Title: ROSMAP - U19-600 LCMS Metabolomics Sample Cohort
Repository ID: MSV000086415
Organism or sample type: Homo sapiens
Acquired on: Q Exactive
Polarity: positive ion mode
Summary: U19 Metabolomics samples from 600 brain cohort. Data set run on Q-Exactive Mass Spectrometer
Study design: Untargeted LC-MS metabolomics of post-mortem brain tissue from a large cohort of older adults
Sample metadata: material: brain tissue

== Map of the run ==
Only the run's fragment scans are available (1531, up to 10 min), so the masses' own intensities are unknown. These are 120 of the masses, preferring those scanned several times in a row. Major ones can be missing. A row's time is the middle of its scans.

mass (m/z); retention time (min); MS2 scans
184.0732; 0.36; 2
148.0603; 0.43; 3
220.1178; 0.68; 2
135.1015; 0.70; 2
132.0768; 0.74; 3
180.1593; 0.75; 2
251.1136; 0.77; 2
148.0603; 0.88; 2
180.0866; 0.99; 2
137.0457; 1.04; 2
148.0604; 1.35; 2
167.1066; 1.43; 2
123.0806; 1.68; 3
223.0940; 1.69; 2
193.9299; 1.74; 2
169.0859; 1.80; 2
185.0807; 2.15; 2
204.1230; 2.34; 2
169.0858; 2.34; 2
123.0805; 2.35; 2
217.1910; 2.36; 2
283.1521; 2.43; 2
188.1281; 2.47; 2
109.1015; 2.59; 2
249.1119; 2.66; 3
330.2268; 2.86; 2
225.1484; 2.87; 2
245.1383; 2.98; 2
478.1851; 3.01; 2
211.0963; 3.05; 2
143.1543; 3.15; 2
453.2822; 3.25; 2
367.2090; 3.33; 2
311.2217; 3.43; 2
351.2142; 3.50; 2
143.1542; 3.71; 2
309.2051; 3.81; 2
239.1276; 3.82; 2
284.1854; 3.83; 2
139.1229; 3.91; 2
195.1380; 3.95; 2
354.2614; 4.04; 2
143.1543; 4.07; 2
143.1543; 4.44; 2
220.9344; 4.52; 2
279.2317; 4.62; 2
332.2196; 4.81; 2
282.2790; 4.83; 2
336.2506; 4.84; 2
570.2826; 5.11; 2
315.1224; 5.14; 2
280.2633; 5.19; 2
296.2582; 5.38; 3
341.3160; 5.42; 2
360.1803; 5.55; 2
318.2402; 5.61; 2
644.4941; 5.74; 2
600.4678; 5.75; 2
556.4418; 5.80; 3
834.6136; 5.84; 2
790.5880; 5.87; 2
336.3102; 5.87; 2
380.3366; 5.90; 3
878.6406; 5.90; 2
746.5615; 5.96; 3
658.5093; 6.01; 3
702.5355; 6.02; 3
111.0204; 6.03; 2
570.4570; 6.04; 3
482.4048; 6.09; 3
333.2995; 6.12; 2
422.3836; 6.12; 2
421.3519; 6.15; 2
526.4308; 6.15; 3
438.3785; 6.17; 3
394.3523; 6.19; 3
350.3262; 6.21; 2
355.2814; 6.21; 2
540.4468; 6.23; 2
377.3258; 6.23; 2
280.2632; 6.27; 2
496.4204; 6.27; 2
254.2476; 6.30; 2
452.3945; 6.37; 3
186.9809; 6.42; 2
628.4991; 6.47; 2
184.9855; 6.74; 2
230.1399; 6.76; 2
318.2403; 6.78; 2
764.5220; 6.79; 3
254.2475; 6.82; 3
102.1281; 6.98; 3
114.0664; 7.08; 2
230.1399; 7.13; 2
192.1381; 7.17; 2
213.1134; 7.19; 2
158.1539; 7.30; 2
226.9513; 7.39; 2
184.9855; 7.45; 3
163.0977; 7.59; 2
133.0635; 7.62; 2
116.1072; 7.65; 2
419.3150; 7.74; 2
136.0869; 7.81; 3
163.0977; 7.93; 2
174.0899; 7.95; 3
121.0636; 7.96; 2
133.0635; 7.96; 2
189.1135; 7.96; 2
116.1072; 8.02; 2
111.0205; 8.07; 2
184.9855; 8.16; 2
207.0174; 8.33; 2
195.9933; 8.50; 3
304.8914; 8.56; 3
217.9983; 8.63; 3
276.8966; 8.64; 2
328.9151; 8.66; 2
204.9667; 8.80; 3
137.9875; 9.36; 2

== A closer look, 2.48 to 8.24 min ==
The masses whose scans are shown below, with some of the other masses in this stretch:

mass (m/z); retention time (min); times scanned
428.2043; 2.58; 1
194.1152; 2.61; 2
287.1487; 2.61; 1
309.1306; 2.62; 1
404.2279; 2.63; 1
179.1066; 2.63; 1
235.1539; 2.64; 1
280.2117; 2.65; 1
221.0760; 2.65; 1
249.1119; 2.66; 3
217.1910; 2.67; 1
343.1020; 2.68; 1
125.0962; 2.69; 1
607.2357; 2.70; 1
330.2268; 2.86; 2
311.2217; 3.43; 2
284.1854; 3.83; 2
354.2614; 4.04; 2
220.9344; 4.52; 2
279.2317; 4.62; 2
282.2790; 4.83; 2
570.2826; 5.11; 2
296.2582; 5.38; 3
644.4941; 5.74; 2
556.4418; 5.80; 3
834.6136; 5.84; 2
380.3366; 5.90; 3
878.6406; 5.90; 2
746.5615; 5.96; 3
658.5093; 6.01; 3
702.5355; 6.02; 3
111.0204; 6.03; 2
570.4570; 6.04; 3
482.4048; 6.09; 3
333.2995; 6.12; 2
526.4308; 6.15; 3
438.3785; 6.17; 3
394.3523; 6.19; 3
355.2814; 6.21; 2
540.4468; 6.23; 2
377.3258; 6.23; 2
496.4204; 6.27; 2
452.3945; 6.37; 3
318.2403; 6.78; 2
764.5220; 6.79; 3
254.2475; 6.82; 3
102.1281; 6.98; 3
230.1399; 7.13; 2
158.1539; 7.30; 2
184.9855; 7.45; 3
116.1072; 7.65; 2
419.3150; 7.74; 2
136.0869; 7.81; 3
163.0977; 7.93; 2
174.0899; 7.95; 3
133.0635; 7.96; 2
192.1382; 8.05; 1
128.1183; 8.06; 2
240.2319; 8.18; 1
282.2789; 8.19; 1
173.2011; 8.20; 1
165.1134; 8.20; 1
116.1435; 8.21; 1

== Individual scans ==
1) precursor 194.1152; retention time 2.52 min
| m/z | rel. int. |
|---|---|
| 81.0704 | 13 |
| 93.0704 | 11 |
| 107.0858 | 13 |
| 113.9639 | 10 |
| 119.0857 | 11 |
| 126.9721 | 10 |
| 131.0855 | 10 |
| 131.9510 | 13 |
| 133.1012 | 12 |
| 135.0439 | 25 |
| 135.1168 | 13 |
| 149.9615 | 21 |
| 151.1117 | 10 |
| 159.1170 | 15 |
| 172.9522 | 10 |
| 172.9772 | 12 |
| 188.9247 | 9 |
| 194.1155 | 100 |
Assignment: Composition C9H17NNaO2+; not identified further. Another ion of the same compound would help confirm this.

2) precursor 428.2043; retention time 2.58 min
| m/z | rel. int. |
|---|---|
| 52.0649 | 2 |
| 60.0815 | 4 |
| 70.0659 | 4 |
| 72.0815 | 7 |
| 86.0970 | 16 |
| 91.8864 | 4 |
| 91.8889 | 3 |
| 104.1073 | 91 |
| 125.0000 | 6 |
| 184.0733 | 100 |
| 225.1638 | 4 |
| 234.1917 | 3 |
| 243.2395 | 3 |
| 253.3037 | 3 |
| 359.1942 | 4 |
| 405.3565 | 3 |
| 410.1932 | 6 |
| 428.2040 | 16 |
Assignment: Probably LPC 9:1;O2, C17H34NO9P, as [M+H]+.
Peak assignments:
- 72.0815: C4H10N+
- 86.0970: C5H12N+
- 104.1073: C5H14NO+
- 125.0000: C2H6O4P+
- 184.0733: C5H15NO4P+
- 225.1638: C17H21+
- 428.2040: C17H35NO9P+ precursor

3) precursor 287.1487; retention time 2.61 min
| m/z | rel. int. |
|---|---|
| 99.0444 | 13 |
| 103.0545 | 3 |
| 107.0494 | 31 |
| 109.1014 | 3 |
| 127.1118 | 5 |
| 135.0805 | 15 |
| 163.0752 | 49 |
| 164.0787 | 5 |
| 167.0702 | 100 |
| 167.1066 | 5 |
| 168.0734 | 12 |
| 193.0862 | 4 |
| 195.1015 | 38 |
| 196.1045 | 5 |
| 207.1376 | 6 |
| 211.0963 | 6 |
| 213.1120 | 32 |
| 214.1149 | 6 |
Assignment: Ion C14H23O6+, likely [M+H]+ of C14H22O6; structure open.
Ranked candidates for C14H22O6 [M+H]+:
- COc1cc(CCCO)cc(OC)c1OC(CO)CO 0.14
- other 0.86
Peak assignments:
- 99.0444: C5H7O2+
- 107.0494: C7H7O+
- 127.1118: C8H15O+
- 135.0805: C9H11O+
- 167.0702: C9H11O3+
- 167.1066: C10H15O2+
- 195.1015: C11H15O3+ (C3H8O3 lost)
- 207.1376: C13H19O2+ (CH4O4 lost)
- 211.0963: C11H15O4+ (C3H8O2 lost)
- 213.1120: C11H17O4+ (C3H6O2 lost)

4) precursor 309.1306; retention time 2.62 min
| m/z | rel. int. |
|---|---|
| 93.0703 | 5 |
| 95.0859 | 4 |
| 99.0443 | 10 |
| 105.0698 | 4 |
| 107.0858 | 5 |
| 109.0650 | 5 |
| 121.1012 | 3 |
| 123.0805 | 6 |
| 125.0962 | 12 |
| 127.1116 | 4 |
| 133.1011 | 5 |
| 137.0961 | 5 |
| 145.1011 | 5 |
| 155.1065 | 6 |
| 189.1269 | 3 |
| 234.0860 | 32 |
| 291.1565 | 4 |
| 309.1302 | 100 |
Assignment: Comes out with scan 3, and together they fit one molecule, C14H22O6, as [M+H]+ there and [M+Na]+ here. So this ion is probably C14H22NaO6+.
Peak assignments:
- 93.0703: C7H9+
- 95.0859: C7H11+
- 99.0443: C5H7O2+
- 105.0698: C8H9+
- 107.0858: C8H11+
- 109.0650: C7H9O+
- 121.1012: C9H13+
- 123.0805: C8H11O+
- 125.0962: C8H13O+
- 127.1116: C8H15O+
- 133.1011: C10H13+
- 137.0961: C9H13O+
- 145.1011: C11H13+
- 155.1065: C9H15O2+
- 189.1269: C13H17O+
- 234.0860: C11H15NaO4+•
- 309.1302: C14H22NaO6+ precursor

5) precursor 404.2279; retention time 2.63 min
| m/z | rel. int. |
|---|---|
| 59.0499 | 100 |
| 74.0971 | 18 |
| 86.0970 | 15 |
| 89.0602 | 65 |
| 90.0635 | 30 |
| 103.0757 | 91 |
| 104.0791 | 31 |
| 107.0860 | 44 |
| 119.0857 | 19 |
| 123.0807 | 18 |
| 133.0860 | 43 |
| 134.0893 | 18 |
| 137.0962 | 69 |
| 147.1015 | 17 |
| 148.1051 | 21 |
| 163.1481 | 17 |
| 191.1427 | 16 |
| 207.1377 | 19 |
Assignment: Best ion formula, uncertain: C19H34NO8+.
Ranked candidates for C19H30O8 [M+NH4]+:
- CC1=CC(=O)CC(C)(C)C1C=CC(CO)OC1OC(CO)C(O)C(O)C1O 0.19
- Apocynoside I, CC(O)C=CC1C(COC2OC(CO)C(O)C(O)C2O)=CC(=O)CC1(C)C 0.09
- CC1=CC(=O)CC(C)(COC2OC(CO)C(O)C(O)C2O)C1C=CC(C)O 0.08
- other 0.64
Peak assignments:
- 59.0499: C3H7O+
- 89.0602: C4H9O2+
- 103.0757: C5H11O2+
- 107.0860: C8H11+
- 119.0857: C9H11+
- 123.0807: C8H11O+
- 133.0860: C6H13O3+
- 137.0962: C9H13O+
- 147.1015: C7H15O3+
- 163.1481: C12H19+
- 191.1427: C13H19O+
- 207.1377: C13H19O2+

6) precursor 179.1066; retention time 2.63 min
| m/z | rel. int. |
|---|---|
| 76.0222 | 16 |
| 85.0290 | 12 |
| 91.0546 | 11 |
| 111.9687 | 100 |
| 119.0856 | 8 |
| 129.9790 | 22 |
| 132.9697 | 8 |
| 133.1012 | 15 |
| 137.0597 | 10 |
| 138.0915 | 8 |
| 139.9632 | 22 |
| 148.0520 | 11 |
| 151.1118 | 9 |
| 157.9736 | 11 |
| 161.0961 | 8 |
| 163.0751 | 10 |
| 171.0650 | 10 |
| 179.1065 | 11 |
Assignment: Ion C11H15O2+, likely [M+H]+ of C11H14O2; structure open. Some main peaks are unassigned, so the spectrum may be mixed.

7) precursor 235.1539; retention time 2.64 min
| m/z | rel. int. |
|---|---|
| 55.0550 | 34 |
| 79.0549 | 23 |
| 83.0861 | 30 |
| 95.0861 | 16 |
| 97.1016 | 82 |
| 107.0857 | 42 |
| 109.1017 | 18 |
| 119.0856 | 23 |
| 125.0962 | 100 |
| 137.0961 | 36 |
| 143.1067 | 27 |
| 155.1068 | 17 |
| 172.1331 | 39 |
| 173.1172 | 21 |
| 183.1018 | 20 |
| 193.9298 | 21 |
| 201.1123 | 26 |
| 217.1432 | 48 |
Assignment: A weak lead: MG 8:0;O, C11H22O5, [M+H]+.
Peak assignments:
- 55.0550: C4H7+
- 79.0549: C6H7+
- 83.0861: C6H11+
- 95.0861: C7H11+
- 97.1016: C7H13+
- 107.0857: C8H11+
- 109.1017: C8H13+
- 119.0856: C9H11+
- 125.0962: C8H13O+
- 137.0961: C9H13O+
- 143.1067: C8H15O2+ (C3H8O3 lost)
- 155.1068: C9H15O2+
- 173.1172: C9H17O3+ (C2H6O2 lost)
- 183.1018: C10H15O3+
- 201.1123: C10H17O4+
- 217.1432: C11H21O4+ (H2O lost)

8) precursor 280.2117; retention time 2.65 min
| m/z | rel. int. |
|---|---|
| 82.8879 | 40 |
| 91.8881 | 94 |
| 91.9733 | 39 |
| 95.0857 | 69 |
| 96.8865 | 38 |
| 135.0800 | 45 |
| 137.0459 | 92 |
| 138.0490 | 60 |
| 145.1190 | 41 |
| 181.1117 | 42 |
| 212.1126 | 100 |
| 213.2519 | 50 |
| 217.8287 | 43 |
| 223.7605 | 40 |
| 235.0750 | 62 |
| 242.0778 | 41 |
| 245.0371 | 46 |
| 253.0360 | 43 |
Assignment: Best ion formula, uncertain: C13H30NO5+. Another ion of the same compound would help confirm this. Some main peaks are unassigned, so the spectrum may be mixed.

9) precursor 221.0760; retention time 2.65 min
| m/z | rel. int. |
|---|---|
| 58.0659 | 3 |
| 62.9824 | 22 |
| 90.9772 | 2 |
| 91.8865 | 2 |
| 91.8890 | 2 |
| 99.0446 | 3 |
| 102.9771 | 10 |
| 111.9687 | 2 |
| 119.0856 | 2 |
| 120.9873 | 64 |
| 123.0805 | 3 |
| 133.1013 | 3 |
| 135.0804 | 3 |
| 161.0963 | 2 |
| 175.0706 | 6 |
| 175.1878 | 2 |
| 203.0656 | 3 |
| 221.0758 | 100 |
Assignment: By mass alone: 135.0804 C9H11O+. No formula scored well. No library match.

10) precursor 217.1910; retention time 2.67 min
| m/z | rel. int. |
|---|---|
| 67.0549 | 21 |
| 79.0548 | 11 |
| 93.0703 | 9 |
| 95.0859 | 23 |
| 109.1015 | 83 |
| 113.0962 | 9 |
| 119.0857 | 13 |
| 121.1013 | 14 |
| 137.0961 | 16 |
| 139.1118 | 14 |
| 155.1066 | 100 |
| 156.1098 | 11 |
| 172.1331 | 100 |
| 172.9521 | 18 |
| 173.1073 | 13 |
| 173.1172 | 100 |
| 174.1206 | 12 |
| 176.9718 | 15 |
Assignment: Best ion formula, uncertain: C11H25N2O2+. Another ion of the same compound would help confirm this. Some main peaks are unassigned, so the spectrum may be mixed.

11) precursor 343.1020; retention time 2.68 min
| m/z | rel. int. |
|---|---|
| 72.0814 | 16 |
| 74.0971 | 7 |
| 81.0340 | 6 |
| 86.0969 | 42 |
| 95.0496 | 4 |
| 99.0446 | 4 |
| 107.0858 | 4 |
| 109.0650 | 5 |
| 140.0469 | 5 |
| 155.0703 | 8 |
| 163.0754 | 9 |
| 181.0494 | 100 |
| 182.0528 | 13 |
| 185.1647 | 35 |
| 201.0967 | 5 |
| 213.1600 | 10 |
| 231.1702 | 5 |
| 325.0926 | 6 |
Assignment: Mass differences fit C6H10O5 to 181.0494. By mass alone: 155.0703 C8H11O3+, 86.0969 C5H12N+, 81.0340 C5H5O+, 72.0814 C4H10N+. Often a marker: 86.0969 (leucine or isoleucine immonium); isomers are possible. No formula scored well. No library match.

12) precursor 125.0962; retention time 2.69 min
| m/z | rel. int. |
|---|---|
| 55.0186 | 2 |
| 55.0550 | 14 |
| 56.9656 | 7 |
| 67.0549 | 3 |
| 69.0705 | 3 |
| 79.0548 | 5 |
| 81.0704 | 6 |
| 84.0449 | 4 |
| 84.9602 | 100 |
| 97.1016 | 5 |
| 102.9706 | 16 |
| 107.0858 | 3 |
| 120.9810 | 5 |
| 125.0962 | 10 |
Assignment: Best ion formula, uncertain: C8H13O+. May be an in-source fragment. Some main peaks are unassigned, so the spectrum may be mixed.

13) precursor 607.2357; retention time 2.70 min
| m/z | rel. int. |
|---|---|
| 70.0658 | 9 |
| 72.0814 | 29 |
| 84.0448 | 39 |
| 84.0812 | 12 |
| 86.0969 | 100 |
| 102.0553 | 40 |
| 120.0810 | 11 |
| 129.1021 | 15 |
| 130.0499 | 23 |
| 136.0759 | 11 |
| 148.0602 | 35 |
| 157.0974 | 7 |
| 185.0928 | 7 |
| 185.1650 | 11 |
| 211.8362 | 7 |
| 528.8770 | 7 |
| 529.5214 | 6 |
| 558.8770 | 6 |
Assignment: By mass alone: 157.0974 C7H13N2O2+, 136.0759 C8H10NO+, 130.0499 C5H8NO3+, 129.1021 C6H13N2O+, 120.0810 C8H10N+, 102.0553 C4H8NO2+, 86.0969 C5H12N+, 84.0812 C5H10N+, 84.0448 C4H6NO+, 72.0814 C4H10N+. Often a marker: 86.0969 (leucine or isoleucine immonium), 84.0448 (glutamate or glutamine fragment); isomers are possible. No formula scored well. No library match.

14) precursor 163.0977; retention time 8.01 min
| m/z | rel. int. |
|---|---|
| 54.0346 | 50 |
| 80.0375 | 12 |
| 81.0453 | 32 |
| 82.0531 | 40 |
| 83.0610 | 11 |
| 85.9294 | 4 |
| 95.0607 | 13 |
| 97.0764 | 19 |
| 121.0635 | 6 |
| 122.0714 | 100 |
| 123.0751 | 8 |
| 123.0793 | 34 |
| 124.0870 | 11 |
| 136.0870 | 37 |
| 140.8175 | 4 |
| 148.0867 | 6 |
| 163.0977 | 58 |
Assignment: Composition C8H11N4+; not identified further.
Peak assignments:
- 54.0346: C3H4N+
- 80.0375: C4H4N2+•
- 81.0453: C4H5N2+ (C4H6N2 lost)
- 83.0610: C4H7N2+ (C4H4N2 lost)
- 95.0607: C5H7N2+ (C3H4N2 lost)
- 97.0764: C5H9N2+ (C3H2N2 lost)
- 122.0714: C6H8N3+ (C2H3N lost)
- 123.0793: C6H9N3+•
- 124.0870: C6H10N3+ (C2HN lost)
- 136.0870: C7H10N3+ (HCN lost)
- 163.0977: C8H11N4+ precursor

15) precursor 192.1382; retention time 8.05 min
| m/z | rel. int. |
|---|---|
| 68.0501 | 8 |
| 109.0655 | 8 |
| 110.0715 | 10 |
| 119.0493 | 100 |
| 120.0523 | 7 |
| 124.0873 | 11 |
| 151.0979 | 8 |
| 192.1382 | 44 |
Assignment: Composition C12H18NO+; not identified further. Likely class: Benzene and substituted derivatives.
Peak assignments:
- 68.0501: C4H6N+
- 109.0655: C7H9O+ (C5H9N lost)
- 119.0493: C8H7O+ (C4H11N lost)
- 192.1382: C12H18NO+ precursor

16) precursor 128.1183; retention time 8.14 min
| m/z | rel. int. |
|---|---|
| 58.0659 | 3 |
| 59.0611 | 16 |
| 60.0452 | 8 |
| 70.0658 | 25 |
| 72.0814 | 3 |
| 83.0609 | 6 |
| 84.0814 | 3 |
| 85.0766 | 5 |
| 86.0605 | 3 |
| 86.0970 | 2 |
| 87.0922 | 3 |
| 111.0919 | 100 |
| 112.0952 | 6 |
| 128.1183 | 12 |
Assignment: Composition C6H14N3+; not identified further.
Ranked candidates for C6H13N3 [M+H]+:
- 2-(2-methyl-4,5-dihydroimidazol-1-yl)ethanamine, CC1=NCCN1CCN 0.10
- other 0.90
Peak assignments:
- 59.0611: C2H7N2+ (C4H7N lost)
- 70.0658: C4H8N+ (C2H6N2 lost)
- 83.0609: C4H7N2+ (C2H7N lost)
- 85.0766: C4H9N2+ (C2H5N lost)
- 111.0919: C6H11N2+ (NH3 lost)
- 128.1183: C6H14N3+ precursor

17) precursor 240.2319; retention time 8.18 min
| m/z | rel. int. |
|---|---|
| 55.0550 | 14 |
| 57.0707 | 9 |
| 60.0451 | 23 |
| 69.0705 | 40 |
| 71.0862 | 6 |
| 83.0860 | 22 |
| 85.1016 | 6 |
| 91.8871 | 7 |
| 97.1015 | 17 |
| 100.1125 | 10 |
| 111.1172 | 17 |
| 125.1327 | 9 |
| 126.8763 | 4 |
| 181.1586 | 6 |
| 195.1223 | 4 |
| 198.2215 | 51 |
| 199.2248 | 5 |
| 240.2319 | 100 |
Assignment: Composition C15H30NO+; not identified further.
Peak assignments:
- 55.0550: C4H7+
- 57.0707: C4H9+
- 60.0451: C2H6NO+
- 69.0705: C5H9+
- 71.0862: C5H11+
- 83.0860: C6H11+
- 85.1016: C6H13+
- 97.1015: C7H13+
- 100.1125: C6H14N+
- 111.1172: C8H15+
- 125.1327: C9H17+
- 181.1586: C12H21O+ (C3H9N lost)
- 198.2215: C13H28N+ (C2H2O lost)
- 240.2319: C15H30NO+ precursor

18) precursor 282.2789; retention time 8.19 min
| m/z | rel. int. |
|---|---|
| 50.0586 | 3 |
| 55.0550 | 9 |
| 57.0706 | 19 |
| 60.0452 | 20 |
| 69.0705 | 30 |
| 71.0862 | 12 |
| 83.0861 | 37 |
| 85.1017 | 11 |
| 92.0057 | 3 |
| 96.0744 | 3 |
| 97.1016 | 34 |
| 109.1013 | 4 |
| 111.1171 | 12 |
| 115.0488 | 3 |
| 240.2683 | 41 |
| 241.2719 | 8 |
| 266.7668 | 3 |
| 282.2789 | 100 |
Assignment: Composition C18H36NO+; not identified further.
Ranked candidates:
- N-[(E)-hexadec-2-enyl]acetamide, CCCCCCCCCCCCCC=CCNC(C)=O as [M+H]+ 0.27
- N-[(2S,3R)-3-hydroxyhexadecan-2-yl]acetamide, CCCCCCCCCCCCCC(O)C(C)NC(C)=O as [M+H-H2O]+ 0.08
- other 0.65
Peak assignments:
- 55.0550: C4H7+
- 57.0706: C4H9+
- 60.0452: C2H6NO+
- 69.0705: C5H9+
- 71.0862: C5H11+
- 83.0861: C6H11+
- 85.1017: C6H13+
- 97.1016: C7H13+
- 109.1013: C8H13+
- 111.1171: C8H15+
- 240.2683: C16H34N+ (C2H2O lost)
- 282.2789: C18H36NO+ precursor

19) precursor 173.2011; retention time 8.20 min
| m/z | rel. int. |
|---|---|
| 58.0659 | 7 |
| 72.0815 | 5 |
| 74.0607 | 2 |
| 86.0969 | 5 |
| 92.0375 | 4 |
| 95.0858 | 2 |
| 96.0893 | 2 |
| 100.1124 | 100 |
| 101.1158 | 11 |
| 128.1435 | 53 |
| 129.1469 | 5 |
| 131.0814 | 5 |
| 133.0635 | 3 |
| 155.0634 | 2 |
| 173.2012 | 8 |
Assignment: Ion C10H25N2+, likely [M+H]+ of C10H24N2; structure open.
Ranked candidates for C10H24N2 [M+H]+:
- 1-N,1-N,3-N-triethylbutane-1,3-diamine, CCNC(C)CCN(CC)CC 0.11
- other 0.89
Peak assignments:
- 58.0659: C3H8N+
- 72.0815: C4H10N+
- 86.0969: C5H12N+ (C5H13N lost)
- 100.1124: C6H14N+ (C4H11N lost)
- 128.1435: C8H18N+ (C2H7N lost)
- 173.2012: C10H25N2+ precursor

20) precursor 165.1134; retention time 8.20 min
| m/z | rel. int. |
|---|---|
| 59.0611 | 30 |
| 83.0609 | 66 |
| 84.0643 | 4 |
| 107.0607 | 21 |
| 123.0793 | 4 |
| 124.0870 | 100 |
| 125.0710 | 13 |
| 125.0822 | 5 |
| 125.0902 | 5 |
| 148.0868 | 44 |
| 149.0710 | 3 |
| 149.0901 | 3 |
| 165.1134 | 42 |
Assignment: Composition C8H13N4+; not identified further.
Peak assignments:
- 59.0611: C2H7N2+
- 83.0609: C4H7N2+ (C4H6N2 lost)
- 107.0607: C6H7N2+ (C2H6N2 lost)
- 124.0870: C6H10N3+ (C2H3N lost)
- 125.0822: C5H9N4+ (C3H4 lost)
- 148.0868: C8H10N3+ (NH3 lost)
- 165.1134: C8H13N4+ precursor

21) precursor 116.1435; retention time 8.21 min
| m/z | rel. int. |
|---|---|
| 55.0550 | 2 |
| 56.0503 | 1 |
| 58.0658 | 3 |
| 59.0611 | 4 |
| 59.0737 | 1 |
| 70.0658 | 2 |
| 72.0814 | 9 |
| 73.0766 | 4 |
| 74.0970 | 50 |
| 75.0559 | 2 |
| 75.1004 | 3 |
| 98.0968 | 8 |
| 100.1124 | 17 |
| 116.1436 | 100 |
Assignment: Ion C7H18N+, likely [M+H]+ of C7H17N; structure open.
Ranked candidates for C7H17N [M+H]+:
- N,N-diethylpropan-2-amine, CCN(CC)C(C)C 0.10
- CCCN(CC)CC 0.06
- other 0.84
Peak assignments:
- 58.0658: C3H8N+ (C4H10 lost)
- 72.0814: C4H10N+ (C3H8 lost)
- 74.0970: C4H12N+ (C3H6 lost)
- 100.1124: C6H14N+ (CH4 lost)
- 116.1436: C7H18N+ precursor

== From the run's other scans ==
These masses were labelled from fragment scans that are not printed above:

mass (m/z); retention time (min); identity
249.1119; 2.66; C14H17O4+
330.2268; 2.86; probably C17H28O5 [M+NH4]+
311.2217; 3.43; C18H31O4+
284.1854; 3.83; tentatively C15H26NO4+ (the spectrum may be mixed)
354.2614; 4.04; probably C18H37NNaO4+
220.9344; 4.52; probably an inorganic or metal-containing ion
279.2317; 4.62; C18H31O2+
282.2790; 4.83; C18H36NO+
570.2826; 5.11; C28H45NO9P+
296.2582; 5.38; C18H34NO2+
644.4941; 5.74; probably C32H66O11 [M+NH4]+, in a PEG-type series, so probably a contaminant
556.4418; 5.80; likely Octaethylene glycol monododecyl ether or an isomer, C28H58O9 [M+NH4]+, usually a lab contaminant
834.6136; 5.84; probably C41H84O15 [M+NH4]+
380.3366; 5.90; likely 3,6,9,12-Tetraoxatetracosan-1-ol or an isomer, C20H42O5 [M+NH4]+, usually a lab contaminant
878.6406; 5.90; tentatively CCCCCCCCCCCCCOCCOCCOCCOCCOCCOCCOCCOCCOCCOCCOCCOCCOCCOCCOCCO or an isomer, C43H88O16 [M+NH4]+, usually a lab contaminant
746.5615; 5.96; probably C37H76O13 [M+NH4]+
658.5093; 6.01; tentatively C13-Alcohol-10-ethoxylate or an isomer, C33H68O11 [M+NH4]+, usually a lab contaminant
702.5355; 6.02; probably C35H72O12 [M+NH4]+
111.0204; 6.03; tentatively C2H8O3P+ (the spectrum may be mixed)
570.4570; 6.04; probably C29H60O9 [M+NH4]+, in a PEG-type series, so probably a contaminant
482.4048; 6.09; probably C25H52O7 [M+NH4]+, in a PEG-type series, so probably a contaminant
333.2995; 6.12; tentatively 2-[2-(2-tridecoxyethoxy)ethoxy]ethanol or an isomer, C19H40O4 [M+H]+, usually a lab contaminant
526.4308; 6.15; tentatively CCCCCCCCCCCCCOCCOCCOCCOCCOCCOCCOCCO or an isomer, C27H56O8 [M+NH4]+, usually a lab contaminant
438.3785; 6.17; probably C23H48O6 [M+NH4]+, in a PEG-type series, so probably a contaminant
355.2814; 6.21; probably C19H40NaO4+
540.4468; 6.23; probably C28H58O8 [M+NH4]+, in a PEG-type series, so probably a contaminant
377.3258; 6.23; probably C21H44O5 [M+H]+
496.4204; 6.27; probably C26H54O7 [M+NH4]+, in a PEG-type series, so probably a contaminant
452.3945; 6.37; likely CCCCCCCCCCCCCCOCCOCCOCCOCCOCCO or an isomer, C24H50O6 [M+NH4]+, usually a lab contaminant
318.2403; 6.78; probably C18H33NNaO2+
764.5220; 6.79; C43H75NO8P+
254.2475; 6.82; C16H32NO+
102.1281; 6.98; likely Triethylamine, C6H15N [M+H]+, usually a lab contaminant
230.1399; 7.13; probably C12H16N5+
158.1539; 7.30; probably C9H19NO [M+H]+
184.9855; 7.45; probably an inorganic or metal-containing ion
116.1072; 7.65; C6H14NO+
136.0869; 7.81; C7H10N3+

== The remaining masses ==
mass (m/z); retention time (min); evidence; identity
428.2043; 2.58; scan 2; likely LPC 9:1;O2, C17H34NO9P [M+H]+
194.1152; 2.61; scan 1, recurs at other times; probably C9H17NNaO2+ (perhaps background, or a peak's tail)
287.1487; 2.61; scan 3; probably C14H22O6 [M+H]+
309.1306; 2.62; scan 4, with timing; probably [M+Na]+ of the molecule that gives 287.1487 (C14H22O6)
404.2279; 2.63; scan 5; tentatively C19H34NO8+
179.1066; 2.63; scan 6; probably C11H14O2 [M+H]+ (the spectrum may be mixed)
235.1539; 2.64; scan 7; tentatively MG 8:0;O, C11H22O5 [M+H]+
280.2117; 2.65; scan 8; tentatively C13H30NO5+ (the spectrum may be mixed)
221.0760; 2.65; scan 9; unknown
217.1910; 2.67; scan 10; tentatively C11H25N2O2+ (the spectrum may be mixed)
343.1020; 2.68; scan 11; unknown
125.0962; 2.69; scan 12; tentatively C8H13O+ (the spectrum may be mixed)
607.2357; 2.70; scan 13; unknown
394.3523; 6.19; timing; probably [M+NH4]+ of the molecule that gives 377.3258 (C21H44O5)
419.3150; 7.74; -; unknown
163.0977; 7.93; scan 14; C8H11N4+
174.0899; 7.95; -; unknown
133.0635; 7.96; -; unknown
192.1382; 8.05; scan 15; C12H18NO+
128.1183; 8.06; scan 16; C6H14N3+
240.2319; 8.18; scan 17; C15H30NO+
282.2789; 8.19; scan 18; C18H36NO+
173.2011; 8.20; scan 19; probably C10H24N2 [M+H]+
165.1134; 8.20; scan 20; C8H13N4+
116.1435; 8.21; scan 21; probably C7H17N [M+H]+

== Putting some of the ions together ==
- At 2.61 min, 2 masses probably come from one molecule, C14H22O6: 287.1487 [M+H]+ and 309.1306 [M+Na]+.
- At 6.23 min, 2 masses probably come from one molecule, C21H44O5: 377.3258 [M+H]+ and 394.3523 [M+NH4]+.